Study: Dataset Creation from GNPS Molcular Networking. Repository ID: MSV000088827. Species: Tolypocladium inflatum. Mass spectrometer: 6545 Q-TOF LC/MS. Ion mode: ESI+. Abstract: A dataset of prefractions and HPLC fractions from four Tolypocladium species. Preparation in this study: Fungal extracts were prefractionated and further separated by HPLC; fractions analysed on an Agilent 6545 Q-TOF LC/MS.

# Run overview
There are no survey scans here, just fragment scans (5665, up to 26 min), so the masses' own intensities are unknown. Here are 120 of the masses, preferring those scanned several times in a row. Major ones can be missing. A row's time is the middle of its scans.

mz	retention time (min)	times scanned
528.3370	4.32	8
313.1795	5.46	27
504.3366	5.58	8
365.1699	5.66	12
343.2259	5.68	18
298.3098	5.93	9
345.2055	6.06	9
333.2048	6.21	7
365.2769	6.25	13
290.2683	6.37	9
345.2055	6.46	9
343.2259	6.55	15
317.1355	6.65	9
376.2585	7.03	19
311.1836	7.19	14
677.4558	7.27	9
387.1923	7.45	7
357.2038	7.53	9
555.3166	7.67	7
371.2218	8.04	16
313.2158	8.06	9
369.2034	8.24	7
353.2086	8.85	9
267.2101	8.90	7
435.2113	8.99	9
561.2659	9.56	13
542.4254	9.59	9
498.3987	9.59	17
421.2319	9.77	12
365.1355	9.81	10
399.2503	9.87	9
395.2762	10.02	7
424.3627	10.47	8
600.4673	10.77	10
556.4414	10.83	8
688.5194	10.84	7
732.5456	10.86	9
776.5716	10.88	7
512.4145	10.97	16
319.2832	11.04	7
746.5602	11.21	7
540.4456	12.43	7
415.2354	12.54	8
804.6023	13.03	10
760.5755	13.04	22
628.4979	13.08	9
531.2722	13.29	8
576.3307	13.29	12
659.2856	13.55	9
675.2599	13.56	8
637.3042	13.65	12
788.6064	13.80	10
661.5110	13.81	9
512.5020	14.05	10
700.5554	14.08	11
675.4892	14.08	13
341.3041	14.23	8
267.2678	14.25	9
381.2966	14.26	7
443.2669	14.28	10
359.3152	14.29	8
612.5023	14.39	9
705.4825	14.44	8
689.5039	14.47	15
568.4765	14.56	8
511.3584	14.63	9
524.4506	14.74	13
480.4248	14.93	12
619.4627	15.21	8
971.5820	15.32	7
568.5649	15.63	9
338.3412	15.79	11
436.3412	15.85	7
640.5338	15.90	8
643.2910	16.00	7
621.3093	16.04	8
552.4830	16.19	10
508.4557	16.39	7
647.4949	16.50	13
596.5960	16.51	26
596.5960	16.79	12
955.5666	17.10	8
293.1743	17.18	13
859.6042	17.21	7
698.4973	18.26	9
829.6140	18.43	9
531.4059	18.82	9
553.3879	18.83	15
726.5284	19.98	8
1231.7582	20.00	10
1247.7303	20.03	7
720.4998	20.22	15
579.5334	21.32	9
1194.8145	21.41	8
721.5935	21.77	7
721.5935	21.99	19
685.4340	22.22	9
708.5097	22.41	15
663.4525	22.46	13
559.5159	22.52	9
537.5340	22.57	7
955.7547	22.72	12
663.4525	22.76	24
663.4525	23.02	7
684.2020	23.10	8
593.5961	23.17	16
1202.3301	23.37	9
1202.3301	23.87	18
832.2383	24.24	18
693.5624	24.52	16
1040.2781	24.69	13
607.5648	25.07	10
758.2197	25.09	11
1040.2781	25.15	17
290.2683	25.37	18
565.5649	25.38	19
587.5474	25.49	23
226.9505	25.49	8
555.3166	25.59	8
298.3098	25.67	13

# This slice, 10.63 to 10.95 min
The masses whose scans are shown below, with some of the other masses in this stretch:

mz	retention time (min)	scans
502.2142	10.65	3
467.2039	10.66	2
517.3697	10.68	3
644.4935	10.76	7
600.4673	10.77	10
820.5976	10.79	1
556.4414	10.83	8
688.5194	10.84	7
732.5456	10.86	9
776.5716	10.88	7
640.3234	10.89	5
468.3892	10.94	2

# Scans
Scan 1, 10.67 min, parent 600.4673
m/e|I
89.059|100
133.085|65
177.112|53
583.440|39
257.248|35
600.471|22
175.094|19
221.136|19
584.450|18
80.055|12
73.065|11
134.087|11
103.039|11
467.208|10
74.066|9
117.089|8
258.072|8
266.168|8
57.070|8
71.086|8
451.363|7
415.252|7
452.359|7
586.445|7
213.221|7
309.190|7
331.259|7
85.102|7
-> Formula C30H62O10, ion [M+NH4]+. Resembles Polidocanol (CCCCCCCCCCCCOCCOCCOCCOCCOCCOCCOCCOCCOCCO) but not peak for peak; possibly an isomer. Chain, branch and double-bond positions are not determined. Compound class: Organooxygen compounds.
Annotated peaks:
57.070: C4H9+
71.086: C5H11+
73.065: C4H9O+
85.102: C6H13+
89.059: C4H9O2+
133.085: C6H13O3+
177.112: C8H17O4+
213.221: C14H29O+
257.248: C16H33O2+
309.190: C14H29O7+
415.252: C18H39O10+ loss of C12H27N
583.440: C30H63O10+ loss of NH3
600.471: C30H66NO10+ precursor

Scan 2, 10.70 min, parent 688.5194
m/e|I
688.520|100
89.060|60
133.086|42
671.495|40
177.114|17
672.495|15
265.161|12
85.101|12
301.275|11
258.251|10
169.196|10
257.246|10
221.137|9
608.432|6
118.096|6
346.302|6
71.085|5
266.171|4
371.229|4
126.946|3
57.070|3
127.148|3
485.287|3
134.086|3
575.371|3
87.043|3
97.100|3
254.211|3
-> The ion is C34H74NO12+. Class: Organooxygen compounds.
Annotated peaks:
57.070: C4H9+
71.085: C5H11+
85.101: C6H13+
89.060: C4H9O2+
127.148: C9H19+
133.086: C6H13O3+
169.196: C12H25+
177.114: C11H15NO+•
221.137: C10H21O5+
254.211: C15H28NO2+
257.246: C16H33O2+
301.275: C18H37O3+
608.432: C31H62NO10+
671.495: C34H71O12+ loss of NH3
688.520: C34H74NO12+ precursor

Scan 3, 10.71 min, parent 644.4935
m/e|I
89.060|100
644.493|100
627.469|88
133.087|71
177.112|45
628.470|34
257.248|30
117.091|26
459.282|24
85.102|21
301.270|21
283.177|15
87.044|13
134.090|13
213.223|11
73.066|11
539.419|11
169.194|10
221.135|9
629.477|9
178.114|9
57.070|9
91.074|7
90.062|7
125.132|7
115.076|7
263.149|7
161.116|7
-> Ion C32H70NO11+, likely [M+NH4]+ of C32H66O11; structure open. Class: Organooxygen compounds. A better scan would help confirm this.
Possible structures for C32H66O11 [M+NH4]+ (probability):
CCCCCCCCCCCCOCCOCCOCCOCCOCCOCCOCCOCCOCCOCCO 0.40
CCCCCCCCCCOCCOCCOCCOCCOCCOCCOCCOCCOCCOCCOCC 0.06
CCCCCCCCOCCOCCOCCOCCOCCOCCOCCOCCOCCOCCOCCCC 0.04
other 0.50
Annotated peaks:
57.070: C4H9+
85.102: C6H13+
87.044: C4H7O2+
89.060: C4H9O2+
117.091: C6H13O2+
125.132: C9H17+
133.087: C6H13O3+
161.116: C8H17O3+
169.194: C12H25+
177.112: C8H17O4+
257.248: C16H33O2+
263.149: C12H23O6+
283.177: C15H25NO4+•
539.419: C31H57NO6+•
627.469: C32H67O11+ loss of NH3
644.493: C32H70NO11+ precursor

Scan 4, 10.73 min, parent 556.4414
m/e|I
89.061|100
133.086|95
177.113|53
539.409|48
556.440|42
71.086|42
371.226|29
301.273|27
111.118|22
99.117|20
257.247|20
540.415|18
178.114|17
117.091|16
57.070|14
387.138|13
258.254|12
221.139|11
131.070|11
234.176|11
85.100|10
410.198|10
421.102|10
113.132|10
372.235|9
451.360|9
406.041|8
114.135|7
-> The ion is C28H62NO9+. Class: Organooxygen compounds.
Annotated peaks:
57.070: C4H9+
71.086: C5H11+
85.100: C6H13+
99.117: C7H15+
113.132: C8H17+
117.091: C6H13O2+
131.070: C6H11O3+
133.086: C6H13O3+
221.139: C13H19NO2+•
257.247: C16H33O2+
301.273: C18H37O3+
371.226: C16H35O9+ loss of C12H27N
451.360: C24H51O7+ loss of C4H11NO2
556.440: C28H62NO9+ precursor

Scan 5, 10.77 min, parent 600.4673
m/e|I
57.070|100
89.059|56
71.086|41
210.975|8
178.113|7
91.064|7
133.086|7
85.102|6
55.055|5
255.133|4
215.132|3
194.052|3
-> [M+NH4]+ of C30H62O10. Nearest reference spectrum Polidocanol, C(COCCOCCOCCOCCOCCOCCOCCCCCCCCCCCC)OCCOCCO; the fit is partial, so an isomer is as likely. Chain isomers are possible. Belongs to Organooxygen compounds.
Annotated peaks:
55.055: C4H7+
57.070: C4H9+
71.086: C5H11+
85.102: C6H13+
89.059: C4H9O2+
133.086: C6H13O3+

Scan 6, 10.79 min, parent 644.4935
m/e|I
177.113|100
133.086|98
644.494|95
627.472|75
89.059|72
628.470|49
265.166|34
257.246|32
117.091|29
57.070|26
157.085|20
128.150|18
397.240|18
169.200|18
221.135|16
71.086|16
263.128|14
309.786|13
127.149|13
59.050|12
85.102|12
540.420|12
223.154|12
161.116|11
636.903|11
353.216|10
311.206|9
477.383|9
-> The ion is C32H70NO11+. Class: Organooxygen compounds.
Annotated peaks:
57.070: C4H9+
59.050: C3H7O+
71.086: C5H11+
89.059: C4H9O2+
117.091: C6H13O2+
127.149: C9H19+
133.086: C6H13O3+
157.085: C8H13O3+
177.113: C8H17O4+
223.154: C10H23O5+
257.246: C16H33O2+
263.128: C15H19O4+
265.166: C15H23NO3+•
311.206: C14H31O7+
353.216: C16H33O8+
644.494: C32H70NO11+ precursor

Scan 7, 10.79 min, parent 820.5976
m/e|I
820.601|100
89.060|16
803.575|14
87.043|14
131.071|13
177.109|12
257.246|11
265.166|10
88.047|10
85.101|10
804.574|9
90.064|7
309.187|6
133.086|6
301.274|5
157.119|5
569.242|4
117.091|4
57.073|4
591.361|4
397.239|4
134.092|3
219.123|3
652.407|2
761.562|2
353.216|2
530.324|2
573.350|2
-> Ion C40H86NO15+, likely [M+NH4]+ of C40H82O15; structure open.
Possible structures for C40H82O15 [M+NH4]+ (probability):
CCCCCCCCCCCCOCCOCCOCCOCCOCCOCCOCCOCCOCCOCCOCCOCCOCCOCCO 0.38
CCCCCCOCCOCCOCCOCCOCCOCCOCCOCCOCCOCCOCCOCCOCCOCCOCCCCCC 0.21
other 0.41
Annotated peaks:
85.101: C6H13+
87.043: C4H7O2+
89.060: C4H9O2+
117.091: C6H13O2+
131.071: C6H11O3+
133.086: C6H13O3+
219.123: C10H19O5+
257.246: C16H33O2+
265.166: C12H25O6+
301.274: C18H37O3+
353.216: C16H33O8+
591.361: C26H55O14+
803.575: C40H83O15+ loss of NH3
820.601: C40H86NO15+ precursor

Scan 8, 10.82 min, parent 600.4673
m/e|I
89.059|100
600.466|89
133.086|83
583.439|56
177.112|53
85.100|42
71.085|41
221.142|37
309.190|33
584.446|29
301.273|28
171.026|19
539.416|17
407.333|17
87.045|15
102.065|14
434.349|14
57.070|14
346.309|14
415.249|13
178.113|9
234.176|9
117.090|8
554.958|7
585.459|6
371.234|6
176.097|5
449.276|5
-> The ion is C30H66NO10+. Class: Organooxygen compounds.
Annotated peaks:
57.070: C4H9+
71.085: C5H11+
85.100: C6H13+
87.045: C4H7O2+
89.059: C4H9O2+
117.090: C6H13O2+
133.086: C6H13O3+
177.112: C8H17O4+
221.142: C13H19NO2+•
301.273: C18H37O3+
309.190: C14H29O7+
539.416: C28H59O9+ loss of C2H7NO
583.439: C30H63O10+ loss of NH3
600.466: C30H66NO10+ precursor

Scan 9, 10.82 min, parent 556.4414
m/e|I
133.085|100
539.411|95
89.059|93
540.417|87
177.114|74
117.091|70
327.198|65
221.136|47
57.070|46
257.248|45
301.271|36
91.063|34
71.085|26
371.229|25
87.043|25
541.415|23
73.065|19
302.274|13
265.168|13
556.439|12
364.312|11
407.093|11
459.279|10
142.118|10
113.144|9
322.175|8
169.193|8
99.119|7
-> The ion is C28H62NO9+.
Annotated peaks:
57.070: C4H9+
71.085: C5H11+
73.065: C4H9O+
89.059: C4H9O2+
117.091: C6H13O2+
133.085: C6H13O3+
177.114: C11H15NO+•
257.248: C16H33O2+
265.168: C15H23NO3+•
371.229: C16H35O9+ loss of C12H27N
539.411: C28H59O9+ loss of NH3
556.439: C28H62NO9+ precursor

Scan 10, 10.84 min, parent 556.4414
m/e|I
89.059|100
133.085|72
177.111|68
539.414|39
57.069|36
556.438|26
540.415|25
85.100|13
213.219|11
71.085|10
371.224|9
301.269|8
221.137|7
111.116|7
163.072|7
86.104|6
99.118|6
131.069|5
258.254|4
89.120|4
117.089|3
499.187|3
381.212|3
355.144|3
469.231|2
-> [M+NH4]+ of C28H58O9; a weak lead is Octaethylene glycol monododecyl ether, CCCCCCCCCCCCOCCOCCOCCOCCOCCOCCOCCOCCO or something close to it. Class: Organooxygen compounds.
Annotated peaks:
57.069: C4H9+
71.085: C5H11+
85.100: C6H13+
89.059: C4H9O2+
133.085: C6H13O3+
177.111: C8H17O4+
221.137: C10H21O5+
539.414: C28H59O9+ loss of NH3
556.438: C28H62NO9+ precursor

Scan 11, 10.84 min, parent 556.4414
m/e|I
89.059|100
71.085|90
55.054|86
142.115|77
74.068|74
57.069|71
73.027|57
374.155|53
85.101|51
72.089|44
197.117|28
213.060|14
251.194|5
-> Ion C28H62NO9+, likely [M+NH4]+ of C28H58O9; structure open. Class: Organooxygen compounds.
Possible structures for C28H58O9 [M+NH4]+ (probability):
Octaethylene glycol monododecyl ether, CCCCCCCCCCCCOCCOCCOCCOCCOCCOCCOCCOCCO 0.45
CCCCCCOCCOCCOCCOCCOCCOCCOCCOCCOCCCCCC 0.04
other 0.51
Annotated peaks:
55.054: C4H7+
57.069: C4H9+
71.085: C5H11+
85.101: C6H13+
89.059: C4H9O2+
197.117: C11H17O3+
213.060: C6H13O8+

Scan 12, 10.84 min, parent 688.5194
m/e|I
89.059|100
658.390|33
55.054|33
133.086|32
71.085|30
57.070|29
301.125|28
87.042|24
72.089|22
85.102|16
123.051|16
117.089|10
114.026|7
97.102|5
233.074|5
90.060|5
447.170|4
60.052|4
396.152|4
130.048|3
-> [M+NH4]+ of C34H70O12; a weak lead is CCCCCCCCCCCCOCCOCCOCCOCCOCCOCCOCCOCCOCCOCCOCCO or something close to it. Class: Organooxygen compounds.
Annotated peaks:
55.054: C4H7+
57.070: C4H9+
71.085: C5H11+
85.102: C6H13+
89.059: C4H9O2+
97.102: C7H13+
133.086: C6H13O3+

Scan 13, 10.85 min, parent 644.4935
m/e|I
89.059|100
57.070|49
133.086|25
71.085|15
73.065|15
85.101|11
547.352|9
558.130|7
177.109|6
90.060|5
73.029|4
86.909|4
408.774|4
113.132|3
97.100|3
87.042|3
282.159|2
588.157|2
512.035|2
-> [M+NH4]+ of C32H66O11; a weak lead is CCCCCCCCCCCCOCCOCCOCCOCCOCCOCCOCCOCCOCCOCCO or something close to it. Class: Organooxygen compounds.
Annotated peaks:
57.070: C4H9+
71.085: C5H11+
73.029: C3H5O2+
73.065: C4H9O+
85.101: C6H13+
89.059: C4H9O2+
133.086: C6H13O3+

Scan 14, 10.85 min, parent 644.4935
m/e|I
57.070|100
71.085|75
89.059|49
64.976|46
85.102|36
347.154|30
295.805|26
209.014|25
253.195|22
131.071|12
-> [M+NH4]+ of C32H66O11; a weak lead is CCCCCCCCCCCCOCCOCCOCCOCCOCCOCCOCCOCCOCCOCCO or something close to it.
Annotated peaks:
57.070: C4H9+
71.085: C5H11+
85.102: C6H13+
89.059: C4H9O2+
131.071: C6H11O3+
253.195: C19H25+
347.154: C12H27O11+

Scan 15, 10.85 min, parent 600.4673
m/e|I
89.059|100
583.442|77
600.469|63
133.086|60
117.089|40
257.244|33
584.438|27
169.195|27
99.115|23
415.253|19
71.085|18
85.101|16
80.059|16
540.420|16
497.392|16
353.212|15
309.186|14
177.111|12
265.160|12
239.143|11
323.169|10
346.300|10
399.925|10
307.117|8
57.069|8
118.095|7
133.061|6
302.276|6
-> The ion is C30H66NO10+. Class: Organooxygen compounds.
Annotated peaks:
57.069: C4H9+
71.085: C5H11+
85.101: C6H13+
89.059: C4H9O2+
133.086: C6H13O3+
169.195: C12H25+
177.111: C8H17O4+
239.143: C17H19O+
265.160: C19H21O+
323.169: C14H27O8+
415.253: C18H39O10+ loss of C12H27N
583.442: C30H63O10+ loss of NH3
584.438: C29H62NO10+ loss of CH4
600.469: C30H66NO10+ precursor

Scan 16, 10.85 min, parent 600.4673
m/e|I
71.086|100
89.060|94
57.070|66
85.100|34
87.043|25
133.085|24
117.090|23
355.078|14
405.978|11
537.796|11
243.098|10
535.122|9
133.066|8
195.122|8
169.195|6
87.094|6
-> Formula C30H62O10, ion [M+NH4]+. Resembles Polidocanol (CCCCCCCCCCCCOCCOCCOCCOCCOCCOCCOCCOCCOCCO) but not peak for peak; possibly an isomer. Chain, branch and double-bond positions are not determined. (Organooxygen compounds).
Annotated peaks:
57.070: C4H9+
71.086: C5H11+
85.100: C6H13+
89.060: C4H9O2+
117.090: C6H13O2+
169.195: C12H25+
195.122: C8H19O5+

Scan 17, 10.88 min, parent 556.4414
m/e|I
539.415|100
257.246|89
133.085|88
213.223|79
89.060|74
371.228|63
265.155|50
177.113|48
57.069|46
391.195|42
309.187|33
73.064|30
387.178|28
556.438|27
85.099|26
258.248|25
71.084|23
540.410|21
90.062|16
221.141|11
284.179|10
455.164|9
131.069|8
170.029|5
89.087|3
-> The ion is C28H62NO9+. Class: Organooxygen compounds.
Annotated peaks:
57.069: C4H9+
73.064: C4H9O+
89.060: C4H9O2+
133.085: C6H13O3+
170.029: C3H8NO7+
177.113: C8H17O4+
221.141: C13H19NO2+•
257.246: C16H33O2+
371.228: C16H35O9+ loss of C12H27N
539.415: C28H59O9+ loss of NH3
540.410: C27H58NO9+ loss of CH4
556.438: C28H62NO9+ precursor

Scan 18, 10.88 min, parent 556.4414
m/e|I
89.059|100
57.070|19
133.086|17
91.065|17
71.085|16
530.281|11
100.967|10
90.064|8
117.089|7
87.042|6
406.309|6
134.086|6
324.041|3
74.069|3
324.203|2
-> Ion C28H62NO9+, likely [M+NH4]+ of C28H58O9; structure open. A better scan would help confirm this.
Possible structures for C28H58O9 [M+NH4]+ (probability):
Octaethylene glycol monododecyl ether, CCCCCCCCCCCCOCCOCCOCCOCCOCCOCCOCCOCCO 0.45
CCCCCCOCCOCCOCCOCCOCCOCCOCCOCCOCCCCCC 0.04
other 0.51
Annotated peaks:
57.070: C4H9+
71.085: C5H11+
89.059: C4H9O2+
133.086: C6H13O3+

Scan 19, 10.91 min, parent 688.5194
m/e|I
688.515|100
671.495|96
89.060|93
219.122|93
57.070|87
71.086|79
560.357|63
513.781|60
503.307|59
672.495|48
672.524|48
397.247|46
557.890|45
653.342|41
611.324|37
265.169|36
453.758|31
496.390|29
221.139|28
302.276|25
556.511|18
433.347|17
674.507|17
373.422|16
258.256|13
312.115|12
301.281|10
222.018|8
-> Ion formula probably C34H74NO12+.

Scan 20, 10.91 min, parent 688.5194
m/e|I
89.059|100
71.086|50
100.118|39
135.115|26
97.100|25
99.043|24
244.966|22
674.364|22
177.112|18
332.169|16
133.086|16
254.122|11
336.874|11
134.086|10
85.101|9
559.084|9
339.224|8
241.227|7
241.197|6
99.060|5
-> Ion C34H74NO12+, likely [M+NH4]+ of C34H70O12; structure open.
Possible structures for C34H70O12 [M+NH4]+ (probability):
CCCCCCCCCCCCOCCOCCOCCOCCOCCOCCOCCOCCOCCOCCOCCO 0.46
CCCCCCCCOCCOCCOCCOCCOCCOCCOCCOCCOCCOCCOCCOCCCC 0.04
CCCCCCCOCCOCCOCCOCCOCCOCCOCCOCCOCCOCCOCCOCCCCC 0.03
other 0.47
Annotated peaks:
71.086: C5H11+
85.101: C6H13+
89.059: C4H9O2+
97.100: C7H13+
99.043: C5H7O2+
133.086: C6H13O3+
177.112: C8H17O4+
254.122: C9H20NO7+
332.169: C15H26NO7+

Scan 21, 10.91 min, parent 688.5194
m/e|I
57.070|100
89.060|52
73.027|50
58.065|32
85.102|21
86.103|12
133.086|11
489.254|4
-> Ion formula probably C34H74NO12+.
Annotated peaks:
57.070: C4H9+
73.027: C3H5O2+
85.102: C6H13+
89.060: C4H9O2+
133.086: C6H13O3+

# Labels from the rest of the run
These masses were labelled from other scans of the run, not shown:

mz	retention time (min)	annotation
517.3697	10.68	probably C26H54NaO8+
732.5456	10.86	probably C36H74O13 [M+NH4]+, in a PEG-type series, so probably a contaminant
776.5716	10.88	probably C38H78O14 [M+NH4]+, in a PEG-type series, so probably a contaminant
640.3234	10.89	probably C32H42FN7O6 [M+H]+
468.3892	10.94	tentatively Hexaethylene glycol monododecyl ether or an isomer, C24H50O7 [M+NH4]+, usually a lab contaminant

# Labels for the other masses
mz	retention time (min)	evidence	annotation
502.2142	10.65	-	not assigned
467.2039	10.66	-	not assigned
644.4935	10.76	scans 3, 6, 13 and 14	tentatively CCCCCCCCCCCCOCCOCCOCCOCCOCCOCCOCCOCCOCCOCCO or an isomer, C32H66O11 [M+NH4]+, usually a lab contaminant
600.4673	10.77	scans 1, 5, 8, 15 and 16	tentatively Polidocanol or an isomer, C30H62O10 [M+NH4]+, usually a lab contaminant
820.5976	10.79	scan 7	probably C40H82O15 [M+NH4]+, in a PEG-type series, so probably a contaminant
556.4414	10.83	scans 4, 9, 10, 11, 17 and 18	tentatively Octaethylene glycol monododecyl ether or an isomer, C28H58O9 [M+NH4]+, usually a lab contaminant
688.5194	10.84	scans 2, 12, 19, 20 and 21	tentatively CCCCCCCCCCCCOCCOCCOCCOCCOCCOCCOCCOCCOCCOCCOCCO or an isomer, C34H70O12 [M+NH4]+, usually a lab contaminant